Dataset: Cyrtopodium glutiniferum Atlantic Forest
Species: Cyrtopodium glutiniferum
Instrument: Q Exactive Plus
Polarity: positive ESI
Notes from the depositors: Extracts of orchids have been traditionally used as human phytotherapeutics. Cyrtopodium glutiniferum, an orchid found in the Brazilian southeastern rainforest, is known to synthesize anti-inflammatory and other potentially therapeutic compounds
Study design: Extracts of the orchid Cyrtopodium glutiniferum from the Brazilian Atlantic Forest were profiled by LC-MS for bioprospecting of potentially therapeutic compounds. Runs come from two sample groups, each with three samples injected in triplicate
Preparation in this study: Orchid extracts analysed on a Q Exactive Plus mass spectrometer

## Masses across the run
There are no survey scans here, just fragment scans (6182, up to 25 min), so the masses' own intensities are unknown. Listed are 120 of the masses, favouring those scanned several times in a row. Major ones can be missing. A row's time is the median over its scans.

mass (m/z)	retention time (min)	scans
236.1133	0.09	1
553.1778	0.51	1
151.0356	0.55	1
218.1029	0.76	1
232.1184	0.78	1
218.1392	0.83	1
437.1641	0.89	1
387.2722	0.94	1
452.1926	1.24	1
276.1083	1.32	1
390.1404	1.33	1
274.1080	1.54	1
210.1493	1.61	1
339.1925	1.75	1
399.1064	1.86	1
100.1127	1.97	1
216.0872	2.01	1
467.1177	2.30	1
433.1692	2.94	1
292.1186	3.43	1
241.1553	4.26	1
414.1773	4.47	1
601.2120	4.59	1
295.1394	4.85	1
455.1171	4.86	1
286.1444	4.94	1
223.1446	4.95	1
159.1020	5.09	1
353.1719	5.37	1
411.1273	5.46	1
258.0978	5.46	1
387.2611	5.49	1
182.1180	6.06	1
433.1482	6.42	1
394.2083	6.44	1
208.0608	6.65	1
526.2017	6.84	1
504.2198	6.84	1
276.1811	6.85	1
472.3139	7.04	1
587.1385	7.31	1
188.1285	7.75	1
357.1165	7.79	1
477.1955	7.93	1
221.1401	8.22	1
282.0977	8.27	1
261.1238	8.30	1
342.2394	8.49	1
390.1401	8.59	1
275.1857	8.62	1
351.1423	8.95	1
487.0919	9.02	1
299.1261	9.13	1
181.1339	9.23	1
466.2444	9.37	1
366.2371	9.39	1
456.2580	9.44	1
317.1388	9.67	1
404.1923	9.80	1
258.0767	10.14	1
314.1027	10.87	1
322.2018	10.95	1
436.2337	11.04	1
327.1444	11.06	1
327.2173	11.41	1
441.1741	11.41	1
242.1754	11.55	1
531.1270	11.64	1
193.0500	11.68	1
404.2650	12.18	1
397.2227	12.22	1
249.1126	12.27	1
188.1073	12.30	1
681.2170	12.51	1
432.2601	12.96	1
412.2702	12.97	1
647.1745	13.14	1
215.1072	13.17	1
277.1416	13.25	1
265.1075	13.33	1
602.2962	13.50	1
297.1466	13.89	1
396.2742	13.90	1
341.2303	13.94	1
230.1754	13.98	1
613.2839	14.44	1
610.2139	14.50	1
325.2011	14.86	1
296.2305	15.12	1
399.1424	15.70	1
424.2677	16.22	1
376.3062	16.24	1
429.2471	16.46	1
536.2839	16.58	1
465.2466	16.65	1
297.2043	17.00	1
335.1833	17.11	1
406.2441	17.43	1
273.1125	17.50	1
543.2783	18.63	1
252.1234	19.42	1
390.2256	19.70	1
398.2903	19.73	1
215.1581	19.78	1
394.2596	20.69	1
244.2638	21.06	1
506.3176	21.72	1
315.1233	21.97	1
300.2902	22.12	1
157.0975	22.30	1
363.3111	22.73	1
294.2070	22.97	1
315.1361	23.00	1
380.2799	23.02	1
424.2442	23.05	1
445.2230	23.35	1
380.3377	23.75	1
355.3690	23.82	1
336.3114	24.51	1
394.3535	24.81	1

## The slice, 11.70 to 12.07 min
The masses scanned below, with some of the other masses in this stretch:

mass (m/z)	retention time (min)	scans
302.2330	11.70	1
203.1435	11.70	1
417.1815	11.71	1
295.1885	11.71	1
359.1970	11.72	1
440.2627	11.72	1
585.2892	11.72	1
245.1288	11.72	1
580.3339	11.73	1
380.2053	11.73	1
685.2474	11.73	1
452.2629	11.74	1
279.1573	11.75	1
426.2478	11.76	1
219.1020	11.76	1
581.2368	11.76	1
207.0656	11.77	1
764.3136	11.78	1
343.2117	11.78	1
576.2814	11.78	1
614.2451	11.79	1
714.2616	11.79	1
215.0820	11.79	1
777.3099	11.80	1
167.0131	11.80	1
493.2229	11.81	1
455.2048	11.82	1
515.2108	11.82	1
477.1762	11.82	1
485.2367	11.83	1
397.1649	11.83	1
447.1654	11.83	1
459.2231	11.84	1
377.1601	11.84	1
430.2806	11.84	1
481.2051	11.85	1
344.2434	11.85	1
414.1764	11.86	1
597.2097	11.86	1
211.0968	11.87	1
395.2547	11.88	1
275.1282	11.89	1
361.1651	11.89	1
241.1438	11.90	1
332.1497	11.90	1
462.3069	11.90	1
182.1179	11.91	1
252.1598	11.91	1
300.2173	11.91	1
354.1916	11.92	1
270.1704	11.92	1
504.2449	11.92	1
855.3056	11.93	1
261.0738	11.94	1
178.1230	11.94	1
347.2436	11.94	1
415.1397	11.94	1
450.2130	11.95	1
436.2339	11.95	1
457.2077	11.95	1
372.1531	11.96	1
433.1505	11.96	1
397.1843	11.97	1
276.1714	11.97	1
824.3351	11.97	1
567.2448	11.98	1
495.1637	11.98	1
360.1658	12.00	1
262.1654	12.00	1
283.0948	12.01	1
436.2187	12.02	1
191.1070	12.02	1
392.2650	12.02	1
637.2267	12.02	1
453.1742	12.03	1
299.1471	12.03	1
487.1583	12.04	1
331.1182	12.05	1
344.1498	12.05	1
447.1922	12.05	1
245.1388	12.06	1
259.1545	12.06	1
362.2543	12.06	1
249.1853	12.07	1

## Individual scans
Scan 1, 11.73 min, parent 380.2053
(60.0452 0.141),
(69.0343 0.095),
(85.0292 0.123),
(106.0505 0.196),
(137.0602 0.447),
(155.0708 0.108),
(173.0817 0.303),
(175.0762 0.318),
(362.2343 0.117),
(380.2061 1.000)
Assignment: Tentative composition C18H31NNaO6+. This ion alone may not settle the call.
Fragment ions:
  60.0452 C2H6NO+
  69.0343 C4H5O+
  85.0292 C4H5O2+
  106.0505 C3H8NO3+
  137.0602 C8H9O2+
  155.0708 C8H11O3+
  173.0817 C8H13O4+
  175.0762 C11H11O2+
  380.2061 precursor

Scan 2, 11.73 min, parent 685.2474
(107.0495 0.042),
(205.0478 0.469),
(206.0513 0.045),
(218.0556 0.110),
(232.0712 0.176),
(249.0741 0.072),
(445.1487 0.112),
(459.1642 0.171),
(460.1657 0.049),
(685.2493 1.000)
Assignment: Likely formula C33H42O14 ([M+Na]+, ion C33H42NaO14+).
Fragment ions:
  107.0495 C7H7O+
  205.0478 C9H10NaO4+
  218.0556 C10H11NaO4+•
  232.0712 C11H13NaO4+•
  249.0741 C11H14NaO5+
  445.1487 C21H26NaO9+
  459.1642 C22H28NaO9+
  685.2493 precursor

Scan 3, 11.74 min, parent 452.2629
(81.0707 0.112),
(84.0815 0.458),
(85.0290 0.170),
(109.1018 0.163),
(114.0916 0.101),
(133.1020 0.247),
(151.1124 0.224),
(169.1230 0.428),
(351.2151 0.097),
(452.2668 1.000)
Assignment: Tentative composition C22H39NNaO7+. This ion alone may not settle the call.
Fragment ions:
  81.0707 C6H9+
  84.0815 C5H10N+
  85.0290 C4H5O2+
  109.1018 C8H13+
  114.0916 C6H12NO+
  133.1020 C10H13+
  151.1124 C10H15O+
  169.1230 C10H17O2+
  351.2151 C18H32NaO5+
  452.2668 precursor

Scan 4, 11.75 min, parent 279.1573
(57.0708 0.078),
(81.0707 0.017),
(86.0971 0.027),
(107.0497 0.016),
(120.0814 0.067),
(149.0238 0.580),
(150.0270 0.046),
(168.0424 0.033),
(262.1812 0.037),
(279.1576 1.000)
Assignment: Small ions: 120.0814 C8H10N+. No formula scored well. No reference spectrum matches.

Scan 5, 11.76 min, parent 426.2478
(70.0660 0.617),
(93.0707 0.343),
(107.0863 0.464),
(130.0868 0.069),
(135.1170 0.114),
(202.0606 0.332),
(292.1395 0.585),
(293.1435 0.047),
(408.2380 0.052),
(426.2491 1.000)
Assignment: Small ions: 130.0868 C6H12NO2+, 107.0863 C8H11+, 93.0707 C7H9+, 70.0660 C4H8N+. No formula scored well. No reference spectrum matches.

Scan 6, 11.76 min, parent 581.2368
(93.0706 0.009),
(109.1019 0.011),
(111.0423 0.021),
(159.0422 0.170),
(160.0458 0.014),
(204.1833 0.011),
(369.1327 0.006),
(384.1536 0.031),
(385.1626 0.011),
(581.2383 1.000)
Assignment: [M+Na]+ of C30H38O10; best candidate, uncertain: COc1cc(CC(CO)C(CO)Cc2ccc(OC(CO)C(O)c3ccc(O)c(OC)c3)c(OC)c2)ccc1O. Class: Dibenzylbutane lignans.
Fragment ions:
  93.0706 C7H9+
  109.1019 C8H13+
  111.0423 C4H8NaO2+
  159.0422 C8H8NaO2+
  581.2383 precursor
Ranked candidates for C30H38O10 [M+Na]+:
  0.51 COc1cc(CC(CO)C(CO)Cc2ccc(OC(CO)C(O)c3ccc(O)c(OC)c3)c(OC)c2)ccc1O
  0.49 other

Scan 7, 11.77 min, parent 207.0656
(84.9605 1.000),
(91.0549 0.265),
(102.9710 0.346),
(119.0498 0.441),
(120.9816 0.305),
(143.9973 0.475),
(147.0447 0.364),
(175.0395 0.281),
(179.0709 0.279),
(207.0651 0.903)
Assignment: Ion formula C11H11O4+; adduct and structure open.

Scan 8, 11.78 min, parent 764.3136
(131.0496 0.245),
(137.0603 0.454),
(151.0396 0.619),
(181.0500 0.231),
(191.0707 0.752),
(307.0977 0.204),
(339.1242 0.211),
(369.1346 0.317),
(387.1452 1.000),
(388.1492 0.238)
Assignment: [M+NH4]+ of C37H46O16; a weak lead is COc1cc(C2OC(c3cc(OC)c(OC(CO)C(O)c4ccc(OC5OC(CO)C(O)C(O)C5O)c(OC)c4)c(OC)c3)C3COCC23)ccc1O or something close to it. Class: Lignan glycosides.
Fragment ions:
  131.0496 C9H7O+
  137.0603 C8H9O2+
  151.0396 C8H7O3+
  181.0500 C9H9O4+
  191.0707 C11H11O3+
  307.0977 C19H15O4+
  339.1242 C20H19O5+
  369.1346 C21H21O6+
  387.1452 C21H23O7+

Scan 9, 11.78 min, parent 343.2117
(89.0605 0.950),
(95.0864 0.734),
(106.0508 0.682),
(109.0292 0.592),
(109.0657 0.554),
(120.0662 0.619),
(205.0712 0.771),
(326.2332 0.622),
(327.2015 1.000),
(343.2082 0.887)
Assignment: Small ions: 120.0662 C4H10NO3+, 109.0657 C7H9O+, 109.0292 C6H5O2+, 106.0508 C3H8NO3+, 95.0864 C7H11+, 89.0605 C4H9O2+. No formula scored well. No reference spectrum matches.

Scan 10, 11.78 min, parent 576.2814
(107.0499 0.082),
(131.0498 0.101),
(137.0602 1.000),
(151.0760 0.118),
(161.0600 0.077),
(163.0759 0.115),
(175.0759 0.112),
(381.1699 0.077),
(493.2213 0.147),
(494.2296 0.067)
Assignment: Appears at about the same time as scan 6, and the two masses fit one molecule, C30H38O10, as [M+Na]+ there and [M+NH4]+ here. [M+NH4]+ of C30H38O10; a weak lead is COc1cc(CC(CO)C(CO)Cc2ccc(OC(CO)C(O)c3ccc(O)c(OC)c3)c(OC)c2)ccc1O or something close to it. Class: Dibenzylbutane lignans.
Fragment ions:
  107.0499 C7H7O+
  131.0498 C9H7O+
  137.0602 C8H9O2+
  151.0760 C9H11O2+
  161.0600 C10H9O2+
  163.0759 C10H11O2+
  175.0759 C11H11O2+
Ranked candidates for C30H38O10 [M+NH4]+:
  0.33 COc1cc(CC(CO)C(CO)Cc2ccc(OC(CO)C(O)c3ccc(O)c(OC)c3)c(OC)c2)ccc1O
  0.67 other

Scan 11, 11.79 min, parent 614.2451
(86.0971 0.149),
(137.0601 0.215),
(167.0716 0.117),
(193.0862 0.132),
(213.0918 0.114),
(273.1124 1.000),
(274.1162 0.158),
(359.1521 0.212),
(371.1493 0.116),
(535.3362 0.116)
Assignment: Tentative composition C28H40NO14+.

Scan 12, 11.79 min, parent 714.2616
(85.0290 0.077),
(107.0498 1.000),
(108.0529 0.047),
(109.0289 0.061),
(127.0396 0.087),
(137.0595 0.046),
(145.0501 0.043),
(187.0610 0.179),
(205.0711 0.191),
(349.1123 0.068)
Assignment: Likely formula C32H40O17 ([M+NH4]+, ion C32H44NO17+).
Fragment ions:
  85.0290 C4H5O2+
  107.0498 C7H7O+
  109.0289 C6H5O2+
  127.0396 C6H7O3+
  137.0595 C8H9O2+
  145.0501 C6H9O4+
  187.0610 C8H11O5+
  205.0711 C8H13O6+

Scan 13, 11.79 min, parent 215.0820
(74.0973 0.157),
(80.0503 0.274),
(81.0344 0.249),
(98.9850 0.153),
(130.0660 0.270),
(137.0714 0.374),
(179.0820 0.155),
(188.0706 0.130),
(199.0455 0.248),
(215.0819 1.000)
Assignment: Ion formula C12H11N2O2+; adduct and structure open.

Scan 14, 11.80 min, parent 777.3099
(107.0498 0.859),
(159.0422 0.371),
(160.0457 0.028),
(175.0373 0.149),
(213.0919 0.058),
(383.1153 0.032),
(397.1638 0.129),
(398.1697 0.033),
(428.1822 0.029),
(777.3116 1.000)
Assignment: Tentative composition C40H50NaO14+.
Fragment ions:
  107.0498 C7H7O+
  159.0422 C8H8NaO2+
  175.0373 C8H8NaO3+
  213.0919 C14H13O2+
  397.1638 C21H26NaO6+
  777.3116 precursor
Ranked candidates for C40H50O14 [M+Na]+:
  0.06 COc1cc(C(O)C(CO)Oc2ccc(CC(CO)C(CO)Cc3ccc(OC(CO)C(O)c4ccc(O)c(OC)c4)c(OC)c3)cc2OC)ccc1O
  0.05 COc1cc(CC(CO)C(CO)Cc2ccc(OC(CO)C(O)c3ccc(OC(CO)C(O)c4ccc(O)c(OC)c4)c(OC)c3)c(OC)c2)ccc1O (in silico)
  0.04 COc1cc(CC(O)(CO)C(CO)Cc2ccc(O)c(OCOc3ccc(CC(CO)C(O)(CO)Cc4ccc(O)c(OC)c4)cc3OC)c2)ccc1O
  0.85 other

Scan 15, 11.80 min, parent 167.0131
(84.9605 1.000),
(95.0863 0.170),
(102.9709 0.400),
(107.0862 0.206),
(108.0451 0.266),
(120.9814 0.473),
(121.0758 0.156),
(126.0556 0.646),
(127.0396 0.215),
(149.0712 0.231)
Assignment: No formula scored well. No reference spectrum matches.

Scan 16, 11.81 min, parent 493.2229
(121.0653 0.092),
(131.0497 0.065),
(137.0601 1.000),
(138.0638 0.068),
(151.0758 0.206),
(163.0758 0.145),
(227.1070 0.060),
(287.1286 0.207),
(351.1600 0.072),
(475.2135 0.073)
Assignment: Tentative composition C29H33O7+.
Fragment ions:
  121.0653 C8H9O+
  131.0497 C9H7O+
  137.0601 C8H9O2+
  151.0758 C9H11O2+
  163.0758 C10H11O2+
  227.1070 C15H15O2+
  287.1286 C17H19O4+
  351.1600 C22H23O4+
  475.2135 C29H31O6+

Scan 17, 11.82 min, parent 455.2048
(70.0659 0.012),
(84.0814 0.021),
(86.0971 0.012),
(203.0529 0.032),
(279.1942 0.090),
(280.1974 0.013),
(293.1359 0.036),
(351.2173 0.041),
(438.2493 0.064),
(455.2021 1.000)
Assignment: Small ions: 86.0971 C5H12N+, 84.0814 C5H10N+, 70.0659 C4H8N+. No formula scored well. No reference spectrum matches.

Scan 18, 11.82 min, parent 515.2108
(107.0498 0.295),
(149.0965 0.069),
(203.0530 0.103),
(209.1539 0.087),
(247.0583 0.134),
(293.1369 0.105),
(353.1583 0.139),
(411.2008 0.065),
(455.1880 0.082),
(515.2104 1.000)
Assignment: Likely formula C22H36O12 ([M+Na]+, ion C22H36NaO12+).
Fragment ions:
  107.0498 C7H7O+
  149.0965 C10H13O+
  203.0530 C6H12NaO6+
  209.1539 C13H21O2+
  247.0583 C11H12NaO5+
  293.1369 C14H22NaO5+
  353.1583 C16H26NaO7+
  411.2008 C19H32NaO8+
  515.2104 precursor

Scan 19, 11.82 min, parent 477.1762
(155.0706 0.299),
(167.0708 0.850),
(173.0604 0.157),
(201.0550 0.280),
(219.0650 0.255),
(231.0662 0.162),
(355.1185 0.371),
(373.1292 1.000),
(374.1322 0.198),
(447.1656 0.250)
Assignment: Likely formula C24H28O10 ([M+H]+, ion C24H29O10+).
Fragment ions:
  155.0706 C8H11O3+
  167.0708 C9H11O3+
  173.0604 C11H9O2+
  201.0550 C12H9O3+
  231.0662 C13H11O4+
  355.1185 C20H19O6+
  373.1292 C20H21O7+
Ranked candidates for C24H28O10 [M+H]+:
  0.13 COc1cc(C2Oc3c(OC)cc(C=CC(=O)O)cc3C2CO)cc(OC)c1OC(CO)CO (in silico)
  0.87 other

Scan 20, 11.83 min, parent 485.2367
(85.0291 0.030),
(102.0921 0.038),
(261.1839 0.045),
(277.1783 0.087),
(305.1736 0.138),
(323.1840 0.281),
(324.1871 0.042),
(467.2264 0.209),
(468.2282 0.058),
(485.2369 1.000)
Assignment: Likely formula C22H38O10 ([M+Na]+, ion C22H38NaO10+).
Fragment ions:
  85.0291 C4H5O2+
  261.1839 C15H26NaO2+
  277.1783 C15H26NaO3+
  305.1736 C16H26NaO4+
  323.1840 C16H28NaO5+
  467.2264 C22H36NaO9+
  485.2369 precursor

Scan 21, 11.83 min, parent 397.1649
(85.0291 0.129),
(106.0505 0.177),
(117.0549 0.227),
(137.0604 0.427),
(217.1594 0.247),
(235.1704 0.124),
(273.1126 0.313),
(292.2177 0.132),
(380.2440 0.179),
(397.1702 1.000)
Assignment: Small ions: 117.0549 C5H9O3+, 106.0505 C3H8NO3+, 85.0291 C4H5O2+. Candidate ion formulas, none certain: C15H29N2O8S+, score 0.08. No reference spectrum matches.

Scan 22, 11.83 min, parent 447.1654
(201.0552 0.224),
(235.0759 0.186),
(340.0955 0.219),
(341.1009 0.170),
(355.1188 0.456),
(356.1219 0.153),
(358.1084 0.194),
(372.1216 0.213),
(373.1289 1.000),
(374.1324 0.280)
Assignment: Likely formula C23H26O9 ([M+H]+, ion C23H27O9+).

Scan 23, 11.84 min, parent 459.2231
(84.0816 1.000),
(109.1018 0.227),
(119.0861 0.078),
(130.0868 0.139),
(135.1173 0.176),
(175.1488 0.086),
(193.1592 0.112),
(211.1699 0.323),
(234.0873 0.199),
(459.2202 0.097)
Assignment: Mass differences fit C12H20O10 to 135.1173. Small ions: 135.1173 C10H15+, 130.0868 C6H12NO2+, 119.0861 C9H11+, 109.1018 C8H13+, 84.0816 C5H10N+. No formula scored well. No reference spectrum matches.

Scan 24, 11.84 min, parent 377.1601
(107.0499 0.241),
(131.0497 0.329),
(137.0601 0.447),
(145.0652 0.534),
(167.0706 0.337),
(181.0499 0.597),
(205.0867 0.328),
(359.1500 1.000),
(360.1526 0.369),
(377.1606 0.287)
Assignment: Ion formula C20H25O7+; adduct and structure open.
Fragment ions:
  107.0499 C7H7O+
  131.0497 C9H7O+
  137.0601 C8H9O2+
  145.0652 C10H9O+
  167.0706 C9H11O3+
  181.0499 C9H9O4+
  205.0867 C12H13O3+
  359.1500 C20H23O6+
  377.1606 precursor

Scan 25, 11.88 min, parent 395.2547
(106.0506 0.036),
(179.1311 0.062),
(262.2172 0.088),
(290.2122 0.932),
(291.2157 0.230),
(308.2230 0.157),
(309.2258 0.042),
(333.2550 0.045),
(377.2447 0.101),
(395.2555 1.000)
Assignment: Likely formula C21H34N2O5 ([M+H]+, ion C21H35N2O5+). Class: Carboxylic acids and derivatives.
Fragment ions:
  262.2172 C17H28NO+
  290.2122 C18H28NO2+
  308.2230 C18H30NO3+
  333.2550 C20H33N2O2+
  377.2447 C21H33N2O4+
  395.2555 precursor

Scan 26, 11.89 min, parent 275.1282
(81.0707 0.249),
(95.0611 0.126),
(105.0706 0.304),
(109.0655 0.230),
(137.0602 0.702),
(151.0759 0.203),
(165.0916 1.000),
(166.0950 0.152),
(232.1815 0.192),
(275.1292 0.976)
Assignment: Likely formula C16H18O4 ([M+H]+, ion C16H19O4+). Class: Stilbenes.
Fragment ions:
  81.0707 C6H9+
  105.0706 C8H9+
  109.0655 C7H9O+
  137.0602 C8H9O2+
  151.0759 C9H11O2+
  165.0916 C10H13O2+
  275.1292 precursor

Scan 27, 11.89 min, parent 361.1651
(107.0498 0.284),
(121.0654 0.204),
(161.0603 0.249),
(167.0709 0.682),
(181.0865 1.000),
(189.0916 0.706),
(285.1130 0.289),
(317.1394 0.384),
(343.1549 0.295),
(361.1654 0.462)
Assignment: Ion formula C20H25O6+; adduct and structure open.
Fragment ions:
  107.0498 C7H7O+
  121.0654 C8H9O+
  161.0603 C10H9O2+
  167.0709 C9H11O3+
  181.0865 C10H13O3+
  189.0916 C12H13O2+
  285.1130 C17H17O4+
  317.1394 C18H21O5+
  343.1549 C20H23O5+
  361.1654 precursor

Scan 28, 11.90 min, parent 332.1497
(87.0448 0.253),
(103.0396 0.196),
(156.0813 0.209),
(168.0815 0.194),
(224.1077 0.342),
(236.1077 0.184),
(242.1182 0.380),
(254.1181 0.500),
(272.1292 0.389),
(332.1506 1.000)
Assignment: Likely formula C18H21NO5 ([M+H]+, ion C18H22NO5+).
Fragment ions:
  87.0448 C4H7O2+
  103.0396 C4H7O3+
  156.0813 C11H10N+
  168.0815 C12H10N+
  224.1077 C15H14NO+
  236.1077 C16H14NO+
  242.1182 C15H16NO2+
  254.1181 C16H16NO2+
  272.1292 C16H18NO3+
  332.1506 precursor

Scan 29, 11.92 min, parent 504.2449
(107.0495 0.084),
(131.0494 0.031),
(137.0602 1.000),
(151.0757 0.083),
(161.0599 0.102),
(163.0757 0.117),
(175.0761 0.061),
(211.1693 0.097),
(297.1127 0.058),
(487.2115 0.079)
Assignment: Likely formula C23H34O11 ([M+NH4]+, ion C23H38NO11+).
Fragment ions:
  107.0495 C7H7O+
  137.0602 C8H9O2+
  151.0757 C9H11O2+
  161.0599 C10H9O2+
  163.0757 C10H11O2+
  175.0761 C11H11O2+

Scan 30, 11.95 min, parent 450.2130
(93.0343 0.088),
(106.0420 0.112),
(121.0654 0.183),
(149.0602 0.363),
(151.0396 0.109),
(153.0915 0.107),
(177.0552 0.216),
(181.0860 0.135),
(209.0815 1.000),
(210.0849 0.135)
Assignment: Likely formula C23H28O8 ([M+NH4]+, ion C23H32NO8+).
Fragment ions:
  93.0343 C6H5O+
  106.0420 C7H6O+•
  121.0654 C8H9O+
  149.0602 C9H9O2+
  151.0396 C8H7O3+
  153.0915 C9H13O2+
  177.0552 C10H9O3+
  181.0860 C10H13O3+
  209.0815 C11H13O4+

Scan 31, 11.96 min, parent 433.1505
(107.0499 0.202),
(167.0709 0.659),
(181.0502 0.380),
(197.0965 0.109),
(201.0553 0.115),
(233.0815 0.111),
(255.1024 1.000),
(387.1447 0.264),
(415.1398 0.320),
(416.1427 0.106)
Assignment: Likely formula C22H24O9 ([M+H]+, ion C22H25O9+).
Fragment ions:
  107.0499 C7H7O+
  167.0709 C9H11O3+
  181.0502 C9H9O4+
  197.0965 C14H13O+
  201.0553 C12H9O3+
  233.0815 C13H13O4+
  255.1024 C16H15O3+
  387.1447 C21H23O7+
  415.1398 C22H23O8+
Ranked candidates for C22H24O9 [M+H]+:
  0.13 COc1cc(C2OC(=O)C3C(c4cc(OC)c(O)c(OC)c4)OCC23)cc(OC)c1O (in silico)
  0.07 COc1cc(CC2C(=O)OCC2C(=O)c2cc(OC)c(O)c(OC)c2)cc(OC)c1O (in silico)
  0.80 other

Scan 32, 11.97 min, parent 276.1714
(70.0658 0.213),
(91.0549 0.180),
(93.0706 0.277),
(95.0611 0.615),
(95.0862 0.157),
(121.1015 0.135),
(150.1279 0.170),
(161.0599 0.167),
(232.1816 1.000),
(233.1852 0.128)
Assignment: Ion formula C15H22N3O2+; adduct and structure open. This scan alone may not settle the call.
Fragment ions:
  70.0658 C4H8N+
  91.0549 C7H7+
  93.0706 C7H9+
  95.0611 C5H7N2+
  95.0862 C7H11+
  121.1015 C9H13+
  150.1279 C10H16N+
  161.0599 C10H9O2+
  232.1816 C14H22N3+
Ranked candidates for C15H21N3O2 [M+H]+:
  0.10 CCCCCc1cccn1C(Cc1cnc[nH]1)C(=O)O (in silico)
  0.90 other

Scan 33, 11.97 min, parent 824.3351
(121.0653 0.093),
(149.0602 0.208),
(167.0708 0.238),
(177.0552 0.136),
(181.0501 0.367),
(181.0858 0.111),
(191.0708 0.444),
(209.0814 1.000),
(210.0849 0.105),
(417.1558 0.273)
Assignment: Likely formula C39H50O18 ([M+NH4]+, ion C39H54NO18+). Class: Lignan glycosides.
Fragment ions:
  121.0653 C8H9O+
  149.0602 C9H9O2+
  167.0708 C9H11O3+
  177.0552 C10H9O3+
  181.0501 C9H9O4+
  191.0708 C11H11O3+
  209.0814 C11H13O4+
  417.1558 C22H25O8+
Ranked candidates for C39H50O18 [M+NH4]+:
  0.09 COc1cc(C2OCC3C(c4cc(OC)c(OC(CO)C(O)c5cc(OC)c(OC6OC(CO)C(O)C(O)C6O)c(OC)c5)c(OC)c4)OCC23)cc(OC)c1O
  0.07 COc1cc(C(O)C(CO)Oc2c(OC)cc(C3OCC4C(c5cc(OC)c(OC6OC(CO)C(O)C(O)C6O)c(OC)c5)OCC34)cc2OC)cc(OC)c1O
  0.84 other

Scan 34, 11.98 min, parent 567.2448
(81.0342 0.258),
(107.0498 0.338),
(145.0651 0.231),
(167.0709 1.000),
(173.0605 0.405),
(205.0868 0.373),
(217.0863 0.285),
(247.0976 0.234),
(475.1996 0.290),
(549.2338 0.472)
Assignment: Likely formula C28H38O12 ([M+H]+, ion C28H39O12+). Class: Furanoid lignans.
Fragment ions:
  81.0342 C5H5O+
  107.0498 C7H7O+
  145.0651 C10H9O+
  167.0709 C9H11O3+
  173.0605 C11H9O2+
  205.0868 C12H13O3+
  217.0863 C13H13O3+
  247.0976 C14H15O4+
  475.1996 C25H31O9+
Ranked candidates for C28H38O12 [M+H]+:
  0.12 COc1cc(C2OCC3C(c4cc(OC)c(OC(CO)CO)c(OC)c4)OCC23)cc(OC)c1OC(CO)CO (in silico)
  0.88 other

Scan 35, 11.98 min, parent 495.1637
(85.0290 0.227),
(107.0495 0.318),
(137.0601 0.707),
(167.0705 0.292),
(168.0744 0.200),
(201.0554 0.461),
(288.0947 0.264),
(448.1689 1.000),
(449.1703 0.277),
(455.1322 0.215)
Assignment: Small ions: 107.0495 C7H7O+, 85.0290 C4H5O2+. No formula scored well. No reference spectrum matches.

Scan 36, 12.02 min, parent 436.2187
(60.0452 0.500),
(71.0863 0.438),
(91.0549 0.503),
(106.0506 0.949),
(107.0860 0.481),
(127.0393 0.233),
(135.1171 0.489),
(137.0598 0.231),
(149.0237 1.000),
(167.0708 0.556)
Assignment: Ion formula C19H34NO10+; adduct and structure open.
Fragment ions:
  71.0863 C5H11+
  91.0549 C7H7+
  107.0860 C8H11+
  127.0393 C6H7O3+
  135.1171 C10H15+
  137.0598 C8H9O2+
  149.0237 C8H5O3+
  167.0708 C9H11O3+

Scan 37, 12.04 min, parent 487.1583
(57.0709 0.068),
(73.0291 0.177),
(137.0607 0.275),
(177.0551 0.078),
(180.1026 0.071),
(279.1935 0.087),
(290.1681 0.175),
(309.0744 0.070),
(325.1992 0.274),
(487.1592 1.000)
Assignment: Small ions: 137.0607 C8H9O2+, 73.0291 C3H5O2+. No formula scored well. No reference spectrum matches.

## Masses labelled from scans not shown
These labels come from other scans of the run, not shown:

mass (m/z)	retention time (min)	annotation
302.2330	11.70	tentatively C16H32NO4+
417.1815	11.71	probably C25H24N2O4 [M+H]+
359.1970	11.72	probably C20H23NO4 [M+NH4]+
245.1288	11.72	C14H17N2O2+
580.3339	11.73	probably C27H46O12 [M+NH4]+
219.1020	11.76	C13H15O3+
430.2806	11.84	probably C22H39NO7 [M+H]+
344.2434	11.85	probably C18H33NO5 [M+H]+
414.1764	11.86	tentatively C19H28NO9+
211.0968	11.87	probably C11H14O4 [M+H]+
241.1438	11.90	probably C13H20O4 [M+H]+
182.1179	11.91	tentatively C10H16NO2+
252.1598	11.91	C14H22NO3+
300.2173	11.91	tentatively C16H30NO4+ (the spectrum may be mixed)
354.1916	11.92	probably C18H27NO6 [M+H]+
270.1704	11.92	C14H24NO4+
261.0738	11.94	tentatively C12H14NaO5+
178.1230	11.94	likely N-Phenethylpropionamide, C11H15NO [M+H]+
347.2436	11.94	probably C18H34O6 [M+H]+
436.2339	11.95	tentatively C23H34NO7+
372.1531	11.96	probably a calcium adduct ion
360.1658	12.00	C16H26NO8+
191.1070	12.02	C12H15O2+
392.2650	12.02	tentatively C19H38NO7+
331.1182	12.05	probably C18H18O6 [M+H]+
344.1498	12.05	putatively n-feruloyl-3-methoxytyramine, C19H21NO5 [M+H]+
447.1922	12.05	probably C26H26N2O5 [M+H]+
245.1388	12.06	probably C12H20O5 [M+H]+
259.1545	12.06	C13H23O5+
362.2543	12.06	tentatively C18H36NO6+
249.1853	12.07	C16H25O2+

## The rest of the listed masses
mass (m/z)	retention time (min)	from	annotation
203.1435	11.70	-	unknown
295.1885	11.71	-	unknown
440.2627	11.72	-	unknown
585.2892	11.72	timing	probably [M+Na]+ of the molecule that gives 580.3339 (C27H46O12)
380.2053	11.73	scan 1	tentatively C18H31NNaO6+
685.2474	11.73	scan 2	probably C33H42O14 [M+Na]+
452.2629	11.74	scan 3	tentatively C22H39NNaO7+
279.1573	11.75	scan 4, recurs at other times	unknown (perhaps background, or a peak's tail)
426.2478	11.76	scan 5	unknown
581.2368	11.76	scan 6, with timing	probably [M+Na]+ of the molecule that gives 576.2814 (C30H38O10)
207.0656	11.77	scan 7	probably C11H11O4+
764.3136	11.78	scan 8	tentatively COc1cc(C2OC(c3cc(OC)c(OC(CO)C(O)c4ccc(OC5OC(CO)C(O)C(O)C5O)c(OC)c4)c(OC)c3)C3COCC23)ccc1O or an isomer, C37H46O16 [M+NH4]+
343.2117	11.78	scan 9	unknown
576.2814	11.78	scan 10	tentatively COc1cc(CC(CO)C(CO)Cc2ccc(OC(CO)C(O)c3ccc(O)c(OC)c3)c(OC)c2)ccc1O or an isomer, C30H38O10 [M+NH4]+
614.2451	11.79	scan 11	tentatively C28H40NO14+
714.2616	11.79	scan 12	probably C32H40O17 [M+NH4]+
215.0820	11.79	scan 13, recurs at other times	probably C12H11N2O2+ (perhaps background, or a peak's tail)
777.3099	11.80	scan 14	tentatively C40H50NaO14+
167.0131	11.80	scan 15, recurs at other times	unknown (perhaps background, or a peak's tail)
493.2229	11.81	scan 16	tentatively C29H33O7+
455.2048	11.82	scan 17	unknown
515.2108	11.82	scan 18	probably C22H36O12 [M+Na]+
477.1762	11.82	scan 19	probably C24H28O10 [M+H]+
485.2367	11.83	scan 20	probably C22H38O10 [M+Na]+
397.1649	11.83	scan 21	unknown
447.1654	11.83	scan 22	probably C23H26O9 [M+H]+
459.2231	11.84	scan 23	unknown
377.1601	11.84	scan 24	C20H25O7+
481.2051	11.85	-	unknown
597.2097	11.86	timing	probably [M+K]+ of the molecule that gives 576.2814 (C30H38O10)
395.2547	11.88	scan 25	probably C21H34N2O5 [M+H]+
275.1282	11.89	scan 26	probably C16H18O4 [M+H]+
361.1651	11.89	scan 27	C20H25O6+
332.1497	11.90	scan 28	probably C18H21NO5 [M+H]+
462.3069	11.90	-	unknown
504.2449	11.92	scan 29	probably C23H34O11 [M+NH4]+
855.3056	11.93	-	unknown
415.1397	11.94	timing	probably [M+H-H2O]+ of the molecule that gives 433.1505 (C22H24O9)
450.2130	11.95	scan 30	probably C23H28O8 [M+NH4]+
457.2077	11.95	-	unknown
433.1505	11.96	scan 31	probably C22H24O9 [M+H]+
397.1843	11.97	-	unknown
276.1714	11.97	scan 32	probably C15H22N3O2+
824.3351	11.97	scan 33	probably C39H50O18 [M+NH4]+
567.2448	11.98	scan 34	probably C28H38O12 [M+H]+
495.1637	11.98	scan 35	unknown
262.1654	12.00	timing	probably [M+NH4]+ of the molecule that gives 245.1388 (C12H20O5)
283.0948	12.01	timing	probably [M+K]+ of the molecule that gives 245.1388 (C12H20O5)
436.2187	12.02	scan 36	C19H34NO10+
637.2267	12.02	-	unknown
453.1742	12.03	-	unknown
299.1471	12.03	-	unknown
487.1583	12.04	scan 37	unknown

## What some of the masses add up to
- At 11.73 min, 2 masses probably come from one molecule, C27H46O12: 580.3339 [M+NH4]+ and 585.2892 [M+Na]+.
- At 11.78 min, 3 masses probably come from one molecule, tentatively COc1cc(CC(CO)C(CO)Cc2ccc(OC(CO)C(O)c3ccc(O)c(OC)c3)c(OC)c2)ccc1O or an isomer (C30H38O10): 576.2814 [M+NH4]+, 581.2368 [M+Na]+ and 597.2097 [M+K]+.
- At 11.96 min, 2 masses probably come from one molecule, C22H24O9: 433.1505 [M+H]+ and 415.1397 [M+H-H2O]+.
- At 12.06 min, 3 masses probably come from one molecule, C12H20O5: 245.1388 [M+H]+, 262.1654 [M+NH4]+ and 283.0948 [M+K]+.